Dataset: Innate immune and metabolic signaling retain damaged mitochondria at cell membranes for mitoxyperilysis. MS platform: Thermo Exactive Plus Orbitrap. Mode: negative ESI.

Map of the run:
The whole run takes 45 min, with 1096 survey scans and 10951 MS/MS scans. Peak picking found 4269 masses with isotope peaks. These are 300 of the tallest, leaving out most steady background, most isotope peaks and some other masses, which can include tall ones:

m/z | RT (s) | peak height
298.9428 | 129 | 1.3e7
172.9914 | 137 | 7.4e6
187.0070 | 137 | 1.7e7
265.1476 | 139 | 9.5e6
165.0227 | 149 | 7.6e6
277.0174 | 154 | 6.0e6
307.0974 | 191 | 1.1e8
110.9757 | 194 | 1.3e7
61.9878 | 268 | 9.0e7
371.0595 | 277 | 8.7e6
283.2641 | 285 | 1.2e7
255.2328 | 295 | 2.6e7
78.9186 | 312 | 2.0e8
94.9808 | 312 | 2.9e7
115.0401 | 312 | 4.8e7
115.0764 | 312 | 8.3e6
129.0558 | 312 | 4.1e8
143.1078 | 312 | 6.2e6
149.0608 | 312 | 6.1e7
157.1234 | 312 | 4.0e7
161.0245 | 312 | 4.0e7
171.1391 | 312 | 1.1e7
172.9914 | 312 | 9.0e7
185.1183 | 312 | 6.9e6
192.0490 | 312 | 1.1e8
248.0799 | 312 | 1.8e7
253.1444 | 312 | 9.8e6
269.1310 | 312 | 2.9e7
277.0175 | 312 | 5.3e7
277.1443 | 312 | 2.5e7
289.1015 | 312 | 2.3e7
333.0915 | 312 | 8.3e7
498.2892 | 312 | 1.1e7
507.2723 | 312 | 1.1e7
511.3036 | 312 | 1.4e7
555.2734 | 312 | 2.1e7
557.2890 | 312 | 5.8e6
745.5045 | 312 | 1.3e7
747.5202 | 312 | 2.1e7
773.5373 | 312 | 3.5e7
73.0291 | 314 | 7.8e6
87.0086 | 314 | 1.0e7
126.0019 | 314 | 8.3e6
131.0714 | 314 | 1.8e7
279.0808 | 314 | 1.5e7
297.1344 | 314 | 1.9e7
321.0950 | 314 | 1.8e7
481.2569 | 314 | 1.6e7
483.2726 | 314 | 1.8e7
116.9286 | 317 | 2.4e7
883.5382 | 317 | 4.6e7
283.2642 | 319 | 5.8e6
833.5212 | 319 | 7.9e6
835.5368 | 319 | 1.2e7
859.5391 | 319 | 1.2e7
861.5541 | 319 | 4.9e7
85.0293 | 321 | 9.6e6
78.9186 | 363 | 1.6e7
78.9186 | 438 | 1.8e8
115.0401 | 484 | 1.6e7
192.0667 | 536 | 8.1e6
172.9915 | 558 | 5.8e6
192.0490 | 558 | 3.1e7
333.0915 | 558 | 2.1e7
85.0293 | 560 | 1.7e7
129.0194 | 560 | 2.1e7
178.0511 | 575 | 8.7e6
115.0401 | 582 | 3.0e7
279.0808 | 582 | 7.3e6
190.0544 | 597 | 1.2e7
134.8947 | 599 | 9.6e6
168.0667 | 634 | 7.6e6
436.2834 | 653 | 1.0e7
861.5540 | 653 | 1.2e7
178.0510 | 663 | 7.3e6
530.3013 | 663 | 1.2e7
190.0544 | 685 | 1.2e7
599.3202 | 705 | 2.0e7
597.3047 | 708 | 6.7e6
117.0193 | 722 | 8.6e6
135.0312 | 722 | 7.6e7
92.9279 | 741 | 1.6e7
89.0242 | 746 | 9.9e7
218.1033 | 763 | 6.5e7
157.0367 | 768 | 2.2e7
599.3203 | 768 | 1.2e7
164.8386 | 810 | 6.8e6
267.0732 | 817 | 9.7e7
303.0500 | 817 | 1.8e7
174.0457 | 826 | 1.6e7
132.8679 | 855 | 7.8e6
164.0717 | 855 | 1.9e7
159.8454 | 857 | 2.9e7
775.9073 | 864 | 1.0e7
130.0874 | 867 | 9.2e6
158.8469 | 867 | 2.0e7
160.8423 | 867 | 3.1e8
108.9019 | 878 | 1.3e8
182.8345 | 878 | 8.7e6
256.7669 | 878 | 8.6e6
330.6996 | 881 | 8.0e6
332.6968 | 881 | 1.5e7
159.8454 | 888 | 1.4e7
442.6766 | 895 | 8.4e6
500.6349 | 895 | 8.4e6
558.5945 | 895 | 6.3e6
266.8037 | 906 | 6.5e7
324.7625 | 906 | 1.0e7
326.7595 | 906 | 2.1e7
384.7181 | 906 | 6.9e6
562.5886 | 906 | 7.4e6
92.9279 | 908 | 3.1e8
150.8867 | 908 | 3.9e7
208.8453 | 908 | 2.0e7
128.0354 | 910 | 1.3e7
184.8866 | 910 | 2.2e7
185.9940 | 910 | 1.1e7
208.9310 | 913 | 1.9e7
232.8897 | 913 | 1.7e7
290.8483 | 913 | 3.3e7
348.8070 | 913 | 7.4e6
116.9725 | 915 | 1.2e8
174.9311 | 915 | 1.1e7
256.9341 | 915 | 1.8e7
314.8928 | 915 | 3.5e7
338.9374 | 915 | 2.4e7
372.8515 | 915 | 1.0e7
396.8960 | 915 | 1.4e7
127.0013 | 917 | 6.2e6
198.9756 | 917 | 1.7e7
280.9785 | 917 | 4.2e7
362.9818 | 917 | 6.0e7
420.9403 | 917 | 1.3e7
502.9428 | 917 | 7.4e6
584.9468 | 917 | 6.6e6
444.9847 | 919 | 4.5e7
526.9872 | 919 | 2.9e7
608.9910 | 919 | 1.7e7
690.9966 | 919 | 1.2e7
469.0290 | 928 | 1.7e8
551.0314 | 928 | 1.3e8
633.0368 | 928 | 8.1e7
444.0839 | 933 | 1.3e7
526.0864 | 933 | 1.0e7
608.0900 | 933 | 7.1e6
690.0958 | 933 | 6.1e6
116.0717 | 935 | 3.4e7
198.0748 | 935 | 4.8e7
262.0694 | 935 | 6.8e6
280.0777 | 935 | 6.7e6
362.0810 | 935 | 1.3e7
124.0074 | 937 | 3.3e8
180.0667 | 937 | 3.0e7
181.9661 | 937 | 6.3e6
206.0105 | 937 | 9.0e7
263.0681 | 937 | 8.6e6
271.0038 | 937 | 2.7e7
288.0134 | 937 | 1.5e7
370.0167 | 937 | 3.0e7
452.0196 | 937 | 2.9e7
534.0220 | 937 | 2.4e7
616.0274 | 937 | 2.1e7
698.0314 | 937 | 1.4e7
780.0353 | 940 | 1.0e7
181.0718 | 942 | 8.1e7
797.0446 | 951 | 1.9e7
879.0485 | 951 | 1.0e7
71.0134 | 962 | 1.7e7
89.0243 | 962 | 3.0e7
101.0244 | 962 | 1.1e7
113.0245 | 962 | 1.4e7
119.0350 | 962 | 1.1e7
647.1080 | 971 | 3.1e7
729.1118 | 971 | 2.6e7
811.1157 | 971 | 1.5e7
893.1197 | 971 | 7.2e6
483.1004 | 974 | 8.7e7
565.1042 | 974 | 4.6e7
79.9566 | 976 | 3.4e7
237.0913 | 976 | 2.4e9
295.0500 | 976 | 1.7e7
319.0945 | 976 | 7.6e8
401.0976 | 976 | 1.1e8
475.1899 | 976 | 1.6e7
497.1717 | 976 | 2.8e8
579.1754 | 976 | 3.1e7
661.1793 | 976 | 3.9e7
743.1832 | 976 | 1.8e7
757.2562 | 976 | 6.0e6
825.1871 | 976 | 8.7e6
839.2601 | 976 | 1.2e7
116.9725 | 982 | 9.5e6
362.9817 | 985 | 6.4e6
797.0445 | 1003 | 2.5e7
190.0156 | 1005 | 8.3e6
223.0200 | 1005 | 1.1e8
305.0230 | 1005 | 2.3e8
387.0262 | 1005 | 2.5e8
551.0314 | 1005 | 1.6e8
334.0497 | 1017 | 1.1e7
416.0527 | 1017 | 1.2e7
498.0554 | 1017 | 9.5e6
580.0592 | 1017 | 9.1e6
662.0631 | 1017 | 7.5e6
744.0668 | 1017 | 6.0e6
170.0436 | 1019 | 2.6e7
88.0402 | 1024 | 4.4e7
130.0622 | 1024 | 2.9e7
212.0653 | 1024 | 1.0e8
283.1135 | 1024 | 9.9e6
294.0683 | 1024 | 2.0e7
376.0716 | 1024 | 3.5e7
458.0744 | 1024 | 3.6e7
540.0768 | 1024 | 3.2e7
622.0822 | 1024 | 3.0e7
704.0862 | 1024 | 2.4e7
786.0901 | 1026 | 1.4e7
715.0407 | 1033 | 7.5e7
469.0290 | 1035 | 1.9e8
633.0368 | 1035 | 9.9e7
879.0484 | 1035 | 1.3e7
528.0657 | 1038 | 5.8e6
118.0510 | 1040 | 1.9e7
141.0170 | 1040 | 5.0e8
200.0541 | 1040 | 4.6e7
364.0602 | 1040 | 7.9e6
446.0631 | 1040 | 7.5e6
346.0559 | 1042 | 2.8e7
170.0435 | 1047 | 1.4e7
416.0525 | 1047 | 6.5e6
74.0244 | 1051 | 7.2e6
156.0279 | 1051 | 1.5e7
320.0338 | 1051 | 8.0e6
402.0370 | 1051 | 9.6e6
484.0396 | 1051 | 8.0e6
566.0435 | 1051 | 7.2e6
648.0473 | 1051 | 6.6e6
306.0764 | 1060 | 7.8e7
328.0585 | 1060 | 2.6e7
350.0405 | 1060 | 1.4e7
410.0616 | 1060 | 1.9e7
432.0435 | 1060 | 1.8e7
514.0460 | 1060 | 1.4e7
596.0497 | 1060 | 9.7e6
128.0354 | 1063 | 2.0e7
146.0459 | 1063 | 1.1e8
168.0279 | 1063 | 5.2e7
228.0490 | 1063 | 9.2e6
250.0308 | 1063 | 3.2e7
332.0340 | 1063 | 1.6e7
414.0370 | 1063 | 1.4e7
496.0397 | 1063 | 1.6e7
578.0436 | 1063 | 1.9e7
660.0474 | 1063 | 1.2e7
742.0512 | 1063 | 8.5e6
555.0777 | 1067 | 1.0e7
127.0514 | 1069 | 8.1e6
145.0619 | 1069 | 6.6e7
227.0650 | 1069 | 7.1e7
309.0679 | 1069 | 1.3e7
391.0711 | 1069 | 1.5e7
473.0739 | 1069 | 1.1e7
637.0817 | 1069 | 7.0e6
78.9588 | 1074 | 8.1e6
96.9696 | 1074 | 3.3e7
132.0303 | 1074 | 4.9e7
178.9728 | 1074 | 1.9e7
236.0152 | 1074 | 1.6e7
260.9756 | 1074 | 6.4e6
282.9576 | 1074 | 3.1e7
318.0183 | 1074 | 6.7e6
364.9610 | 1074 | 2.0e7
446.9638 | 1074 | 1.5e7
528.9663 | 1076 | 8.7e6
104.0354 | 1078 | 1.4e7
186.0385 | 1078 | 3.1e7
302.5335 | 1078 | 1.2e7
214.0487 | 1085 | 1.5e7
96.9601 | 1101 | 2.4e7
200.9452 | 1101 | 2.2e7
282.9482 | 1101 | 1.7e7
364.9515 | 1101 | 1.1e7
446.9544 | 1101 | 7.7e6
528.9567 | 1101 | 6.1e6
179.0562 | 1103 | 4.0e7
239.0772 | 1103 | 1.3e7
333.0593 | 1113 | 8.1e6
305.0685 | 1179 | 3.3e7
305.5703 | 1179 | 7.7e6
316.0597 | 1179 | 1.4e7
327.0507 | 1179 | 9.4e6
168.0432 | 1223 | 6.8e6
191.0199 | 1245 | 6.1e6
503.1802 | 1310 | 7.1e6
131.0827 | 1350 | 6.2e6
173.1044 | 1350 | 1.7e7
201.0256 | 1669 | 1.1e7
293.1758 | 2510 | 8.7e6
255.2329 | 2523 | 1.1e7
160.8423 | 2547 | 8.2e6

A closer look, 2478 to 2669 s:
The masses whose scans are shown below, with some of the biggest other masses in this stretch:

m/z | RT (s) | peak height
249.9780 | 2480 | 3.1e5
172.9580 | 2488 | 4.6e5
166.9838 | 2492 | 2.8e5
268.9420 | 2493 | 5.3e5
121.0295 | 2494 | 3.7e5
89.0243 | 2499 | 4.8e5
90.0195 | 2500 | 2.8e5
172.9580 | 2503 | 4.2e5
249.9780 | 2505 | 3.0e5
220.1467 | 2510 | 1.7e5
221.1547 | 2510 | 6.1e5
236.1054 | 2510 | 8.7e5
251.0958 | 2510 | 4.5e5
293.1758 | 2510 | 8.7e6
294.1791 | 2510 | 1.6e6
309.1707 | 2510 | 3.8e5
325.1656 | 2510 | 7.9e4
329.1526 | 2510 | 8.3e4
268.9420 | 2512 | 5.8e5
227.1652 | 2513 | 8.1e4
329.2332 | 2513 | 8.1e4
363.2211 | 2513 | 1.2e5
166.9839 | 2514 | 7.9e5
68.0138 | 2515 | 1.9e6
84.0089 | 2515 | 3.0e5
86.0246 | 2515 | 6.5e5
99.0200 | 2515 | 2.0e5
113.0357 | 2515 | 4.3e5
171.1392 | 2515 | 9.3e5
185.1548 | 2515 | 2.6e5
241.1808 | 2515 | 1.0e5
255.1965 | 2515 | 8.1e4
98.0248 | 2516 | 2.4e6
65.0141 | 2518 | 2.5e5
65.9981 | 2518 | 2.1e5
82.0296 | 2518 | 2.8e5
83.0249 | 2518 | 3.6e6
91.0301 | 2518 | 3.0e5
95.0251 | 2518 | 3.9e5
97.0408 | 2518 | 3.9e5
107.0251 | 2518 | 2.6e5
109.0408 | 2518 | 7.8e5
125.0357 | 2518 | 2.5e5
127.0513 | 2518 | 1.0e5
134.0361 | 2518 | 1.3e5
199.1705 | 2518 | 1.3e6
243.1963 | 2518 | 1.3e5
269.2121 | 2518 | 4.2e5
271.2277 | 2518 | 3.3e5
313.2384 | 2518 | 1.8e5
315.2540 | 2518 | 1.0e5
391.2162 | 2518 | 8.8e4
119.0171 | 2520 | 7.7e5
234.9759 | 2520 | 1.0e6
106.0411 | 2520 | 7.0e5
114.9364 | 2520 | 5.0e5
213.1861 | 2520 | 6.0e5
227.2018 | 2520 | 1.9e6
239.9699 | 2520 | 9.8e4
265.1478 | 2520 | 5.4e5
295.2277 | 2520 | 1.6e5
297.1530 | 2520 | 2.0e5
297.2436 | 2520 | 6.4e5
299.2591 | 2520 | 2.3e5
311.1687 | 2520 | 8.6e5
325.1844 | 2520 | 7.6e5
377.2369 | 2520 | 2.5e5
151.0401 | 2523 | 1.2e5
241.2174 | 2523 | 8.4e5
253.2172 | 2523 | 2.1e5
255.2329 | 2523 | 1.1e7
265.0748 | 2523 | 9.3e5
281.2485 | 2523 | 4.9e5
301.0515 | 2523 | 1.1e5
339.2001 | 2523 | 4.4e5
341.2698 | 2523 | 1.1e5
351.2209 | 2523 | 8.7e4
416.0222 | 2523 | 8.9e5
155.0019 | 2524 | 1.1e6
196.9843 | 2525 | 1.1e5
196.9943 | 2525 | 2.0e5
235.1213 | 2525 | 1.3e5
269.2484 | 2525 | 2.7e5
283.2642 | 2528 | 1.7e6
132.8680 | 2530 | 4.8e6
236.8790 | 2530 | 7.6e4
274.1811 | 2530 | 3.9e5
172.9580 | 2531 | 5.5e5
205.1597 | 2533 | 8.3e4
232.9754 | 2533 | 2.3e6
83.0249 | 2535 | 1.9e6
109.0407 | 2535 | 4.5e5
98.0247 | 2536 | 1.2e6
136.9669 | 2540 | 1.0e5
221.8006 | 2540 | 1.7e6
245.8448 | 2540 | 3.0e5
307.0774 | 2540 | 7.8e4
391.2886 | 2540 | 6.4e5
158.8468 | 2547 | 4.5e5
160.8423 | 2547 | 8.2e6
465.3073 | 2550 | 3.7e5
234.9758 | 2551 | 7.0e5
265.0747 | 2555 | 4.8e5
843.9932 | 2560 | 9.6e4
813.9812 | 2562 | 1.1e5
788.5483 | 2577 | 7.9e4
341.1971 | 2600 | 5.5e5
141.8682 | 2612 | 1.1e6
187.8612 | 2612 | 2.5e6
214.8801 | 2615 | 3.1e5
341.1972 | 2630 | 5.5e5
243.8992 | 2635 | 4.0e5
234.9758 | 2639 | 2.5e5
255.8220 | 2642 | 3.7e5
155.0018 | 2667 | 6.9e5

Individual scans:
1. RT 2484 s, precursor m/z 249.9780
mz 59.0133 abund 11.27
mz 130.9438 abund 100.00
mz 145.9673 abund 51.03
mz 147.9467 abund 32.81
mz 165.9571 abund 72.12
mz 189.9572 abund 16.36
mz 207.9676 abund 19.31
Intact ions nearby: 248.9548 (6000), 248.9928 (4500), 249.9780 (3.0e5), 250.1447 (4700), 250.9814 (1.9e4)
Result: Reads as inorganic or metal-containing ion.

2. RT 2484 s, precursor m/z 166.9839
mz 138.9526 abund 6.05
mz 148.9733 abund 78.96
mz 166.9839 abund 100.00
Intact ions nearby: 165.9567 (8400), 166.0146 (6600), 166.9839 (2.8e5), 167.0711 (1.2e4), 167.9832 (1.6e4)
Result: Reads as iron adduct ion (FeC3H11O2S-). This scan alone may not settle the call.

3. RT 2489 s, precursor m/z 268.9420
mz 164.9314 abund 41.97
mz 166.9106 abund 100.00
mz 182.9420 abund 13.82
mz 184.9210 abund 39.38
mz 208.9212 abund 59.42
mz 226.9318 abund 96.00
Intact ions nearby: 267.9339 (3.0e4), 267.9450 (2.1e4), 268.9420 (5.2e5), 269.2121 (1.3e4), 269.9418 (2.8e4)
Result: Reads as inorganic or metal-containing ion.

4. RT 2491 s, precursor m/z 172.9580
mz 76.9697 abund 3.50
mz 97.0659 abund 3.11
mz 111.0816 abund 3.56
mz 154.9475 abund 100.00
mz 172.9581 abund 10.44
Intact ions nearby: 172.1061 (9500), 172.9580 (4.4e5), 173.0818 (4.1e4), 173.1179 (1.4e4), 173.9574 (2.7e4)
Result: Reads as inorganic or metal-containing ion.

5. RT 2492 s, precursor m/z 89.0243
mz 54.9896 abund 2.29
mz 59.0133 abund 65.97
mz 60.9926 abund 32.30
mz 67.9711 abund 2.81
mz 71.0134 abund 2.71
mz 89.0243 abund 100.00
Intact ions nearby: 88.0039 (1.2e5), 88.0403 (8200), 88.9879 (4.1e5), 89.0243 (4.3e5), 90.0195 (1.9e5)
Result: C3H5O3-; most likely C3H6O3 as [M-H]-. No structure assigned.
Peak assignments: 59.0133: C2H3O2- (loss of CH2O) | 60.9926: CHO3- (loss of C2H4) | 71.0134: C3H3O2- (loss of H2O) | 89.0243: precursor
Ranked candidates for C3H6O3 [M-H]-: 3-hydroxypropionic acid, O=C(O)CCO: 0.49 | Dihydroxyacetone, O=C(CO)CO: 0.14 | oxetane-2,2-diol, OC1(O)CCO1: 0.03 | other: 0.34

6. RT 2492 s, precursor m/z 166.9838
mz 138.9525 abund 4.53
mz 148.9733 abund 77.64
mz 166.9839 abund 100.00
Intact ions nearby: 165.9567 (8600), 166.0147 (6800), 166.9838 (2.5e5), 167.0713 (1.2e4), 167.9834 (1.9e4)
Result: Reads as iron adduct ion (FeC3H11O2S-).

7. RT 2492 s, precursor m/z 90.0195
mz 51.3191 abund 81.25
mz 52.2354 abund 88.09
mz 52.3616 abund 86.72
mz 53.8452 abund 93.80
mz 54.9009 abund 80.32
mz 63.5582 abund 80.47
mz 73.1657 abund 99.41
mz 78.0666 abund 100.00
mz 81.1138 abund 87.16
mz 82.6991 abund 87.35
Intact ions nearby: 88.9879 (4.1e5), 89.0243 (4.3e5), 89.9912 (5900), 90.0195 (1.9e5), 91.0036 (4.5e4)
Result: Ion formula probably C2H4NO3-. Some main peaks are unassigned, so the spectrum may be mixed.

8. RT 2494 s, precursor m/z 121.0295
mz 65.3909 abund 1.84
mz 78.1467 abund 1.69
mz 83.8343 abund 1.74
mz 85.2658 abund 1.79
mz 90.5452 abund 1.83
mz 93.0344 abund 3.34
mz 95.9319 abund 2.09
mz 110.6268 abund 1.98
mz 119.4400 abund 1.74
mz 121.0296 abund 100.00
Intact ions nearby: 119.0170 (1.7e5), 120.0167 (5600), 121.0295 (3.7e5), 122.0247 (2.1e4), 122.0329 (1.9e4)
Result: Ion formula C7H5O2-; adduct and structure open. This scan alone may not settle the call.

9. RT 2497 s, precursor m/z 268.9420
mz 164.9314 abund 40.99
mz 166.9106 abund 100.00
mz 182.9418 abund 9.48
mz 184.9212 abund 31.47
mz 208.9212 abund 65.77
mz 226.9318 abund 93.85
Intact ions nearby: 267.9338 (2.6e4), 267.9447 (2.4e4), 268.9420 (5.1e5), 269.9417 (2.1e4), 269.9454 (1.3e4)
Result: Reads as inorganic or metal-containing ion.

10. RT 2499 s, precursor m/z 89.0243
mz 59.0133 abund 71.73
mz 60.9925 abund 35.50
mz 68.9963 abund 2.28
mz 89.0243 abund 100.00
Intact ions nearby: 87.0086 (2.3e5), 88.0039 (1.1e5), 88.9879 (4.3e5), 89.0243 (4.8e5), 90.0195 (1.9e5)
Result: C3H5O3-; most likely C3H6O3 as [M-H]-. No structure assigned.
Peak assignments: 59.0133: C2H3O2- (loss of CH2O) | 60.9925: CHO3- (loss of C2H4) | 89.0243: precursor
Ranked candidates for C3H6O3 [M-H]-: 2-methyloxirane-2,3-diol, CC1(O)OC1O: 0.13 | Methoxyacetic acid, COCC(=O)O: 0.09 | oxetane-2,2-diol, OC1(O)CCO1: 0.08 | Glyceraldehyde, O=CC(O)CO: 0.08 | other: 0.62

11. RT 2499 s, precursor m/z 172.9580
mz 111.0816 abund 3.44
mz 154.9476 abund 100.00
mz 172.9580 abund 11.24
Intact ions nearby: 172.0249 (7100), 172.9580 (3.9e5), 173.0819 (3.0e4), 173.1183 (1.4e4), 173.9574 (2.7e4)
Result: Reads as inorganic or metal-containing ion.

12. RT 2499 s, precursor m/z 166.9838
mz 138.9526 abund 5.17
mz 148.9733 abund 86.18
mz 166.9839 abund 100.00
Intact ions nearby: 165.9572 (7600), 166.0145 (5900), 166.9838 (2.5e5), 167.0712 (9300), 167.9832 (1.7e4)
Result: Reads as iron adduct ion (FeC3H11O2S-).

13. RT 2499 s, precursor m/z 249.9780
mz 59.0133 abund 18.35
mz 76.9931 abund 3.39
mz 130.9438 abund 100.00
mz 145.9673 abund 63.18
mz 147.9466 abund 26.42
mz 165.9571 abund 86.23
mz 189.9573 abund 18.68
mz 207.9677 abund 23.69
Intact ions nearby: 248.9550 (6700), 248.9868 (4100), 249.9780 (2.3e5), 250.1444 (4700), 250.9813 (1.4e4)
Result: Reads as inorganic or metal-containing ion.

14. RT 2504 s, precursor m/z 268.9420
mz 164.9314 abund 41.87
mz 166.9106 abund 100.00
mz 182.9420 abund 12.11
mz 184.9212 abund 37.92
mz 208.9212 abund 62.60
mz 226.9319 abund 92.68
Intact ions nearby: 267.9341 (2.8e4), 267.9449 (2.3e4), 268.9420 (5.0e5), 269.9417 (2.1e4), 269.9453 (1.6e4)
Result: Reads as inorganic or metal-containing ion.

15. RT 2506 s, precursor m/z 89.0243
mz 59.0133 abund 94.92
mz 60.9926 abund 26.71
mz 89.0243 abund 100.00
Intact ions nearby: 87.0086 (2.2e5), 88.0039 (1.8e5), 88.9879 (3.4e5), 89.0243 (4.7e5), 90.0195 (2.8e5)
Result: C3H5O3-; most likely C3H6O3 as [M-H]-. No structure assigned.
Peak assignments: 59.0133: C2H3O2- (loss of CH2O) | 60.9926: CHO3- (loss of C2H4) | 89.0243: precursor
Ranked candidates for C3H6O3 [M-H]-: 3-hydroxypropionic acid, O=C(O)CCO: 0.49 | Dihydroxyacetone, O=C(CO)CO: 0.14 | oxetane-2,2-diol, OC1(O)CCO1: 0.03 | other: 0.34

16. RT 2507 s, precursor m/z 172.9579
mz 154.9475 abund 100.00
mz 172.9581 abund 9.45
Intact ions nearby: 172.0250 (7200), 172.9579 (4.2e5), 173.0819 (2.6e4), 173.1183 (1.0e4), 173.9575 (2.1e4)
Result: Reads as inorganic or metal-containing ion.

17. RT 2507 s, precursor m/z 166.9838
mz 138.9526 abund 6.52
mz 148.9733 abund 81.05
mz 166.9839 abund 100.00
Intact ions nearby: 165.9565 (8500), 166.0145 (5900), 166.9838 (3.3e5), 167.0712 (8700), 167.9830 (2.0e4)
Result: Reads as iron adduct ion (FeC3H11O2S-).

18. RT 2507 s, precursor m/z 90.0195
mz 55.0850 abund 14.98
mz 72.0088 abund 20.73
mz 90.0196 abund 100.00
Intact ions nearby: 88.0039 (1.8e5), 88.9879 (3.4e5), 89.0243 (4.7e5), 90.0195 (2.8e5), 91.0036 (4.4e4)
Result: Ion formula probably C2H4NO3-. This scan alone may not settle the call.
Peak assignments: 72.0088: C2H2NO2- (loss of H2O) | 90.0196: precursor
Ranked candidates for C2H5NO3 [M-H]-: Aminooxyacetic acid, NOCC(=O)O: 0.19 | other: 0.81

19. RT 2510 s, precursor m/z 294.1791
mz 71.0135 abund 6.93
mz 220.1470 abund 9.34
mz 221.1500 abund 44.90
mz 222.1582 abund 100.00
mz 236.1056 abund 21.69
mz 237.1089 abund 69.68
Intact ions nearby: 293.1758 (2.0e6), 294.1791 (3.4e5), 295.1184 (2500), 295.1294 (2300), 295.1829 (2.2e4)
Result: Ion formula C17H25O4-; adduct and structure open. What was isolated is the M+1 isotope of that ion.

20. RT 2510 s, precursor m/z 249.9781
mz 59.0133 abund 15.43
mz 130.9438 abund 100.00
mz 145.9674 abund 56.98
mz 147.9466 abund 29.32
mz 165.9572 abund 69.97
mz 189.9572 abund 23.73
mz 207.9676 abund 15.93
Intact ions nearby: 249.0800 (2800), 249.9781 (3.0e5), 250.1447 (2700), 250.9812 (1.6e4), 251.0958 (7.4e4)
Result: Reads as inorganic or metal-containing ion.

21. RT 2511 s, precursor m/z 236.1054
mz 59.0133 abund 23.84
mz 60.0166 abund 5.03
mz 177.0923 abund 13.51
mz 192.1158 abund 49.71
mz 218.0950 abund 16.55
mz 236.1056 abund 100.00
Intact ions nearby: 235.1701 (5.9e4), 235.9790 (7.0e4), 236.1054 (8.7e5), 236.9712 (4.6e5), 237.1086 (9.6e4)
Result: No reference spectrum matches. No formula scored well. Mass differences fit H2O to 218.0950, CO2 to 192.1158.

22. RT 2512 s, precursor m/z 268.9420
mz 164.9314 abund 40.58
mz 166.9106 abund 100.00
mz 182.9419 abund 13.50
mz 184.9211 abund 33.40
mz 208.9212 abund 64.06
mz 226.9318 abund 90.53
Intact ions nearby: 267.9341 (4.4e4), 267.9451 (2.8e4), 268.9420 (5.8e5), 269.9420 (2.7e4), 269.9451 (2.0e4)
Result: Reads as inorganic or metal-containing ion.

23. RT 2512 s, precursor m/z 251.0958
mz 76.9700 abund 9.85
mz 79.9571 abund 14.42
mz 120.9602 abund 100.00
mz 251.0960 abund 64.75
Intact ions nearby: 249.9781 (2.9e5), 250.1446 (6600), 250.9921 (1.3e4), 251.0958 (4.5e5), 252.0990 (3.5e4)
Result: Tentatively 2-octoxy-2-oxoethanesulfonic acid, CCCCCCCCOC(=O)CS(=O)(=O)O or a related isomer (C10H20O5S, [M-H]-).
Peak assignments: 76.9700: CHO2S- | 120.9602: C2HO4S- | 251.0960: precursor
Ranked candidates for C10H20O5S [M-H]-: 2-octoxy-2-oxoethanesulfonic acid, CCCCCCCCOC(=O)CS(=O)(=O)O: 0.29 | 2-(6-methylheptoxy)-2-oxoethanesulfonic acid, CC(C)CCCCCOC(=O)CS(=O)(=O)O: 0.06 | CCCCC(CC)COC(=O)CS(=O)(=O)O (in silico): 0.05 | other: 0.60

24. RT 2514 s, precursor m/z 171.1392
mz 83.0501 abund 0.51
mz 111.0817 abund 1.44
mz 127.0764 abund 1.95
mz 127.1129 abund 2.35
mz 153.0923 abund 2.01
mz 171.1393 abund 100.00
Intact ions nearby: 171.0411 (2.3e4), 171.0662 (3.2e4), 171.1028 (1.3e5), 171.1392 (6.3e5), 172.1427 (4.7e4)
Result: C10H19O2-; most likely C10H20O2 as [M-H]-. No structure assigned.
Peak assignments: 83.0501: C5H7O- (loss of C5H12O) | 111.0817: C7H11O- (loss of C3H8O) | 127.0764: C7H11O2- (loss of C3H8) | 127.1129: C8H15O- (loss of C2H4O) | 171.1393: precursor

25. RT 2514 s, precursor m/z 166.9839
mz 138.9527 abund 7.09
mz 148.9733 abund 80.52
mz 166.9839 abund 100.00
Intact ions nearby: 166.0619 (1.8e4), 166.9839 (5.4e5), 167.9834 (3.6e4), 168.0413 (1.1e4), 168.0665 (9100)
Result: Reads as iron adduct ion (FeC3H11O2S-).

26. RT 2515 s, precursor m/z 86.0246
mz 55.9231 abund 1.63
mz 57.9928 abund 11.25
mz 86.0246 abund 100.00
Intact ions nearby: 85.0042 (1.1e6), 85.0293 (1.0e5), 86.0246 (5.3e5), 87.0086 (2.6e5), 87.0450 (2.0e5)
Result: C3H4NO2-; most likely C3H5NO2 as [M-H]-. No structure assigned. This scan alone may not settle the call.
Peak assignments: 57.9928: CNO2- (loss of C2H4) | 86.0246: precursor
Ranked candidates for C3H5NO2 [M-H]-: Dehydroalanine, C=C(N)C(=O)O: 0.21 | other: 0.79

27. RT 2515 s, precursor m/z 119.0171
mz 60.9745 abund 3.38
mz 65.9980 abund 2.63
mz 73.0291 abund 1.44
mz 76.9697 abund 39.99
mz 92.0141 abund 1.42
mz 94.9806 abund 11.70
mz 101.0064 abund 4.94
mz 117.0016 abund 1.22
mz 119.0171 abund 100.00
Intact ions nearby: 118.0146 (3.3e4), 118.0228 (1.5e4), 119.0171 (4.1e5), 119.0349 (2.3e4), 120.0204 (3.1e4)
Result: Reads as inorganic or metal-containing ion.

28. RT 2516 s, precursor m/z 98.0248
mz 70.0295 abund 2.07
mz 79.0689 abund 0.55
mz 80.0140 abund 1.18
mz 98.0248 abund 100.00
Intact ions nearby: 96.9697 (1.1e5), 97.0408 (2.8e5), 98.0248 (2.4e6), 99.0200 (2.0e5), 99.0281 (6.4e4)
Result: C4H4NO2-; most likely C4H5NO2 as [M-H]-. No structure assigned.
Peak assignments: 70.0295: C3H4NO- (loss of CO) | 80.0140: C4H2NO- (loss of H2O) | 98.0248: precursor

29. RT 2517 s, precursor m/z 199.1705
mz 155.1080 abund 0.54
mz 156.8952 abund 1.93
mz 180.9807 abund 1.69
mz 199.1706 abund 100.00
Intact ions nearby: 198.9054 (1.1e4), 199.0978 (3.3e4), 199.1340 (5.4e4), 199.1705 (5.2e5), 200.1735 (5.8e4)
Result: Ion formula probably C12H23O2-.

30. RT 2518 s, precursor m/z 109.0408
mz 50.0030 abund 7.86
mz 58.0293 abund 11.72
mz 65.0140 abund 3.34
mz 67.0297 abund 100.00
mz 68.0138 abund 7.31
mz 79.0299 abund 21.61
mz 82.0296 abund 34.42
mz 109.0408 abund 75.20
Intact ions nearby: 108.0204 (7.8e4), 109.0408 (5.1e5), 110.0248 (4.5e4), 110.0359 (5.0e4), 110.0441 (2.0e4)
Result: C5H5N2O-; most likely C5H6N2O as [M-H]-. No structure assigned.
Peak assignments: 50.0030: C3N- (loss of C2H5NO) | 67.0297: C3H3N2- (loss of C2H2O) | 68.0138: C3H2NO- (loss of C2H3N) | 79.0299: C4H3N2- (loss of CH2O) | 82.0296: C4H4NO- (loss of HCN) | 109.0408: precursor
Ranked candidates for C5H6N2O [M-H]-: N-[(Z)-2-cyanoethenyl]acetamide, CC(=O)NC=CC#N: 0.31 | N-(1-cyanoethenyl)acetamide, C=C(C#N)NC(C)=O: 0.12 | 1-Acetylimidazole, CC(=O)n1ccnc1: 0.04 | other: 0.53

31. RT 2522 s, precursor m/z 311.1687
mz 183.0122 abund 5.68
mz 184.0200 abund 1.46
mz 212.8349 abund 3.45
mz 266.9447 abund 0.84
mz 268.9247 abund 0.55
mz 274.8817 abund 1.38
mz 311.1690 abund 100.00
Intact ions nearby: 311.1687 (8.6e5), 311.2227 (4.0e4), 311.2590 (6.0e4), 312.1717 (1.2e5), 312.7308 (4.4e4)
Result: C17H27O3S-; most likely C17H28O3S as [M-H]-. No structure assigned.
Peak assignments: 183.0122: C8H7O3S- | 184.0200: C8H8O3S-• | 311.1690: precursor

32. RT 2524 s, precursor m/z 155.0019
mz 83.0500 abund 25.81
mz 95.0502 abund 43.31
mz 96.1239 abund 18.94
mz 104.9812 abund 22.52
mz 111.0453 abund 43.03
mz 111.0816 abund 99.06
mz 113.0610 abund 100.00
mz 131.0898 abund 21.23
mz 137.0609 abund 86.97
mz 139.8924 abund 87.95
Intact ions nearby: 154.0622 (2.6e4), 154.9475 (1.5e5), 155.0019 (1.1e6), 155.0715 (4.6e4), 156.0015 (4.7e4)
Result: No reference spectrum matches. No formula scored well.

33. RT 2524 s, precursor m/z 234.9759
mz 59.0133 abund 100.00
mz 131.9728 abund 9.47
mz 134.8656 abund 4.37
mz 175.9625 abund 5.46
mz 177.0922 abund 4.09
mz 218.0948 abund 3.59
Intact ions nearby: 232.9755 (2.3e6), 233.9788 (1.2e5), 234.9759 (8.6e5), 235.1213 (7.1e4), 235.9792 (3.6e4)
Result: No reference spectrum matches. Candidate ion formulas, none certain: C6H4ClN2O6- 0.30; C5H4N2O7P- 0.10. Small ions: 59.0133 C2H3O2-.

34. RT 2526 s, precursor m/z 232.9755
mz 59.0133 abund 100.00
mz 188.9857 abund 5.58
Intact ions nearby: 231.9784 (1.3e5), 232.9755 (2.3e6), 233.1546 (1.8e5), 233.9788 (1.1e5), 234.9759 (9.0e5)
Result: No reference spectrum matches. Candidate ion formulas, none certain: C7H5O7S- 0.17. Small ions: 59.0133 C2H3O2-.

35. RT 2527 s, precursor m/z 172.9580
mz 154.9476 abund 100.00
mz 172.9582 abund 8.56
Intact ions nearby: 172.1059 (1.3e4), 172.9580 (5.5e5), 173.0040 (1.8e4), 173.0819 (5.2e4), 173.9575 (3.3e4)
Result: Reads as inorganic or metal-containing ion.

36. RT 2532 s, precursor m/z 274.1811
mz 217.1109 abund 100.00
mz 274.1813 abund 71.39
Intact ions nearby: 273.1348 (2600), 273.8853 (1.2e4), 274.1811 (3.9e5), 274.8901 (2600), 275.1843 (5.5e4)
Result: C17H24NO2-; most likely C17H25NO2 as [M-H]-. No structure assigned.
Peak assignments: 217.1109: C13H15NO2-• | 274.1813: precursor

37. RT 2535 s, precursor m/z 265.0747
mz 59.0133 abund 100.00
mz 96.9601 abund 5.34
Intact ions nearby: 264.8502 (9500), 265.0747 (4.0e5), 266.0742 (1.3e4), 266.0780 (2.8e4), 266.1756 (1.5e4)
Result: Ion formula probably C10H17O6S-.
Peak assignments: 59.0133: C2H3O2- | 96.9601: HO4S-

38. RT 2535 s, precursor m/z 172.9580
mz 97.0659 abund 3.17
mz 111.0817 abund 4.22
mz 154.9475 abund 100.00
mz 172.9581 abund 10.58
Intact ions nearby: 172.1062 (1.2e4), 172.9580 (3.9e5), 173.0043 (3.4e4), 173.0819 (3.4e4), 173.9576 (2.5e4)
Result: Reads as inorganic or metal-containing ion.

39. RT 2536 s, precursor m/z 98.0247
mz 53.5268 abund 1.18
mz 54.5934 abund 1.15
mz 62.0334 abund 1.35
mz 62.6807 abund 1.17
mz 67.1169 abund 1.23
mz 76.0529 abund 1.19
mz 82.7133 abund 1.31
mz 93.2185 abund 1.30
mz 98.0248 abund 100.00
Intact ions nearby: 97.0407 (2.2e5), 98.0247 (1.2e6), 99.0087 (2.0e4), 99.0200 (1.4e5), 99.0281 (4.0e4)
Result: Ion formula C4H4NO2-; adduct and structure open. This scan alone may not settle the call.

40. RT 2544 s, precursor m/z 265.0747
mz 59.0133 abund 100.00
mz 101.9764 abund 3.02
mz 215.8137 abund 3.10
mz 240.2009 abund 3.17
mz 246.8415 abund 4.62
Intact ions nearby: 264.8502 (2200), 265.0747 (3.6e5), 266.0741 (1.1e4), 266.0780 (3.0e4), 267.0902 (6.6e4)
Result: Ion formula probably C10H17O6S-. This scan alone may not settle the call.
Peak assignments: 59.0133: C2H3O2-

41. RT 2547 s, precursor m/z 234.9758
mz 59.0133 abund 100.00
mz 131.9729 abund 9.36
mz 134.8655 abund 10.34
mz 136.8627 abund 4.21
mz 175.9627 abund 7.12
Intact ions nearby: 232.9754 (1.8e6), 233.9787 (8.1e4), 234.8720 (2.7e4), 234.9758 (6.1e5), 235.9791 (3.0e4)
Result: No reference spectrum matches. Candidate ion formulas, none certain: C6H4ClN2O6- 0.28. Small ions: 59.0133 C2H3O2-.

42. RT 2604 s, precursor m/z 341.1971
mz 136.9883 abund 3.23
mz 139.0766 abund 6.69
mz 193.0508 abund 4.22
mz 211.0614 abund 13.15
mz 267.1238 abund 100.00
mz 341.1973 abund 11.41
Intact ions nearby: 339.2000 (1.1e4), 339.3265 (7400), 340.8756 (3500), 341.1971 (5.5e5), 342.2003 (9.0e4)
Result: C18H29O6-; most likely C18H30O6 as [M-H]-. No structure assigned.
Peak assignments: 139.0766: C8H11O2- | 211.0614: C10H11O5- | 267.1238: C14H19O5- (loss of C4H10O) | 341.1973: precursor
Ranked candidates for C18H30O6 [M-H]-: tributyl (Z)-prop-1-ene-1,2,3-tricarboxylate, CCCCOC(=O)C=C(CC(=O)OCCCC)C(=O)OCCCC: 0.43 | tris(2-methylpropyl) (E)-prop-1-ene-1,2,3-tricarboxylate, CC(C)COC(=O)C=C(CC(=O)OCC(C)C)C(=O)OCC(C)C: 0.10 | tributan-2-yl (Z)-prop-1-ene-1,2,3-tricarboxylate, CCC(C)OC(=O)C=C(CC(=O)OC(C)CC)C(=O)OC(C)CC: 0.09 | other: 0.38

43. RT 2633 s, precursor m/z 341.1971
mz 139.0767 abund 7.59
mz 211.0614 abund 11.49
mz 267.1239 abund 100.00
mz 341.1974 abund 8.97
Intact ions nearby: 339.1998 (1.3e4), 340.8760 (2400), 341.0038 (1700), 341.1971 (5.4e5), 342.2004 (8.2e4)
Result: C18H29O6-; most likely C18H30O6 as [M-H]-. No structure assigned.
Peak assignments: 139.0767: C8H11O2- | 211.0614: C10H11O5- | 267.1239: C14H19O5- (loss of C4H10O) | 341.1974: precursor
Ranked candidates for C18H30O6 [M-H]-: tributyl (Z)-prop-1-ene-1,2,3-tricarboxylate, CCCCOC(=O)C=C(CC(=O)OCCCC)C(=O)OCCCC: 0.43 | tris(2-methylpropyl) (E)-prop-1-ene-1,2,3-tricarboxylate, CC(C)COC(=O)C=C(CC(=O)OCC(C)C)C(=O)OCC(C)C: 0.10 | tributan-2-yl (Z)-prop-1-ene-1,2,3-tricarboxylate, CCC(C)OC(=O)C=C(CC(=O)OC(C)CC)C(=O)OC(C)CC: 0.09 | other: 0.38

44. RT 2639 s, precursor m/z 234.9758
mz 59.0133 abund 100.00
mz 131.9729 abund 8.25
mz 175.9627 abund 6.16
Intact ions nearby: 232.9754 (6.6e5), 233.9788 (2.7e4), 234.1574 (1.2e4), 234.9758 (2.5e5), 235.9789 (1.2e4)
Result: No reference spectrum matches. Candidate ion formulas, none certain: C6H4ClN2O6- 0.24. Small ions: 59.0133 C2H3O2-.

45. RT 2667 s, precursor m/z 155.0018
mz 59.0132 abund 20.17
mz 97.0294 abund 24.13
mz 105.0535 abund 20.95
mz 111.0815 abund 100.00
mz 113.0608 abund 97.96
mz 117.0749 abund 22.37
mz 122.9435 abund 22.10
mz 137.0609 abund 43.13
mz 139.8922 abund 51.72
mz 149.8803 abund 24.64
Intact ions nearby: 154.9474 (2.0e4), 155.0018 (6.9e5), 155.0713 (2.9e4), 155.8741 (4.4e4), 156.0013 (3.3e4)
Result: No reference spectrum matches. No formula scored well.

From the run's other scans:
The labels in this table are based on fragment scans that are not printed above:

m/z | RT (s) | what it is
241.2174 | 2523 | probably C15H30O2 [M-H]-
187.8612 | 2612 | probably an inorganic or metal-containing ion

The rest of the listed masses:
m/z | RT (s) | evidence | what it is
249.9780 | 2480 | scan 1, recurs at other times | probably an inorganic or metal-containing ion (perhaps background, or a peak's tail)
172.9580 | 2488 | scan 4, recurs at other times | probably an inorganic or metal-containing ion (perhaps background, or a peak's tail)
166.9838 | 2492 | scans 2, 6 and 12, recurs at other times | probably an iron adduct ion (perhaps background, or a peak's tail)
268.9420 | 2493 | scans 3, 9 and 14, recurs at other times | probably an inorganic or metal-containing ion (perhaps background, or a peak's tail)
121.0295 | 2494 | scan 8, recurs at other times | probably C7H5O2- (perhaps background, or a peak's tail)
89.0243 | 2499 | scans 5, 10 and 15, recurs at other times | probably C3H6O3 [M-H]- (perhaps background, or a peak's tail)
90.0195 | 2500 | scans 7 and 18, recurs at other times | tentatively C2H4NO3- (the spectrum may be mixed) (perhaps background, or a peak's tail)
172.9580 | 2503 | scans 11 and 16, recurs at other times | probably an inorganic or metal-containing ion (perhaps background, or a peak's tail)
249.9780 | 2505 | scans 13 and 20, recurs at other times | probably an inorganic or metal-containing ion (perhaps background, or a peak's tail)
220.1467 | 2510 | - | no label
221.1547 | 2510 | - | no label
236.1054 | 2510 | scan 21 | no label
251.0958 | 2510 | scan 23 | tentatively 2-octoxy-2-oxoethanesulfonic acid or an isomer, C10H20O5S [M-H]-, usually a lab contaminant
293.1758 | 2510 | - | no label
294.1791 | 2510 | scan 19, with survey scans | probably an isotope peak of 293.1758
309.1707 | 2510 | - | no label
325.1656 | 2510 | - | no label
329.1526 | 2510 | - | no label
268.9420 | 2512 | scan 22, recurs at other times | probably an inorganic or metal-containing ion (perhaps background, or a peak's tail)
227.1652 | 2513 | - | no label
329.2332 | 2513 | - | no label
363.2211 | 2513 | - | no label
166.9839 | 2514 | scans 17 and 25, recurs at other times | probably an iron adduct ion (perhaps background, or a peak's tail)
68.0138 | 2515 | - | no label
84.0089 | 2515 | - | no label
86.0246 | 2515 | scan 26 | probably C3H5NO2 [M-H]-
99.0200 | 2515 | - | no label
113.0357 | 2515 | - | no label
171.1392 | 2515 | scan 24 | probably C10H20O2 [M-H]-
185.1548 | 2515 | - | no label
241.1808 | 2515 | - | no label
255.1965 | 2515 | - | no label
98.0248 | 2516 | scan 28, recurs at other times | probably C4H5NO2 [M-H]- (perhaps background, or a peak's tail)
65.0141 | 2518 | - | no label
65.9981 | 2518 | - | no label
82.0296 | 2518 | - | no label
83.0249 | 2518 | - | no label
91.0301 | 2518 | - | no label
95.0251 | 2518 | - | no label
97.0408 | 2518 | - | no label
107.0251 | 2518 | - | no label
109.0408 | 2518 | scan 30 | probably C5H6N2O [M-H]-
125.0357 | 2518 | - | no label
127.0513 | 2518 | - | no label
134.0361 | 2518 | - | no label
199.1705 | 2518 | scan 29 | tentatively C12H23O2-
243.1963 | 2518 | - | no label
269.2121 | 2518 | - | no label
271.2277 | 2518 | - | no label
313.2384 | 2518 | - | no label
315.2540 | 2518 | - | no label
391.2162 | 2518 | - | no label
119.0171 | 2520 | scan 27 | probably an inorganic or metal-containing ion
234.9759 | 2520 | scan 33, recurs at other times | no label (perhaps background, or a peak's tail)
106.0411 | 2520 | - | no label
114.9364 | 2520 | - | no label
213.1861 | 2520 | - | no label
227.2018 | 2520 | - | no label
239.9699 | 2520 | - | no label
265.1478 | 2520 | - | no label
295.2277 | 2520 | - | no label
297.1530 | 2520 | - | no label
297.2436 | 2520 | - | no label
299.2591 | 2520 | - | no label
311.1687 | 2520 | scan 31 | probably C17H28O3S [M-H]-
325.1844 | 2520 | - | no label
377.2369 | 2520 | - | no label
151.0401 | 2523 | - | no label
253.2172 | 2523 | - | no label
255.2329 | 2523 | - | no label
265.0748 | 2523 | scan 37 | tentatively C10H17O6S-
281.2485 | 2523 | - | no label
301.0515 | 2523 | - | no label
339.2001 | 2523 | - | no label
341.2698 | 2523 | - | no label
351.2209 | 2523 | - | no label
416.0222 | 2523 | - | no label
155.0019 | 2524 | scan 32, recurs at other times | no label (perhaps background, or a peak's tail)
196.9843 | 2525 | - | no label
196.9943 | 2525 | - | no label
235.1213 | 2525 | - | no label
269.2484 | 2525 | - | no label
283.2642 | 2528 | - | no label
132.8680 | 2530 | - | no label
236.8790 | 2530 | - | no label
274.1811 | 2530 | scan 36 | probably C17H25NO2 [M-H]-
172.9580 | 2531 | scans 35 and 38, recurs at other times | probably an inorganic or metal-containing ion (perhaps background, or a peak's tail)
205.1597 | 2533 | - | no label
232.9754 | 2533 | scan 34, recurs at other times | no label (perhaps background, or a peak's tail)
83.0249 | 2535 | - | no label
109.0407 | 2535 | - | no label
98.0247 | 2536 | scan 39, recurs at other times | probably C4H4NO2- (perhaps background, or a peak's tail)
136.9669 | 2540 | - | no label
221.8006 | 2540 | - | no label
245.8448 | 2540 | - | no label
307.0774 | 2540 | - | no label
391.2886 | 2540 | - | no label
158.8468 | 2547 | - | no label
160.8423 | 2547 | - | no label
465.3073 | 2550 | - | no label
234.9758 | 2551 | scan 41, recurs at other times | no label (perhaps background, or a peak's tail)
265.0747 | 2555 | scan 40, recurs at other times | tentatively C10H17O6S- (perhaps background, or a peak's tail)
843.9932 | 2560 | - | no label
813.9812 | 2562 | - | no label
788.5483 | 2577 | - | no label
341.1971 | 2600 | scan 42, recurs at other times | probably C18H30O6 [M-H]- (perhaps background, or a peak's tail)
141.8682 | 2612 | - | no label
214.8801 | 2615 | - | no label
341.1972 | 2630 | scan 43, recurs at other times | probably C18H30O6 [M-H]- (perhaps background, or a peak's tail)
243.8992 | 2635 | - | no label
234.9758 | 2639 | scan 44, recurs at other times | no label (perhaps background, or a peak's tail)
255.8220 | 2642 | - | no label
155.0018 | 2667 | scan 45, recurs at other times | no label (perhaps background, or a peak's tail)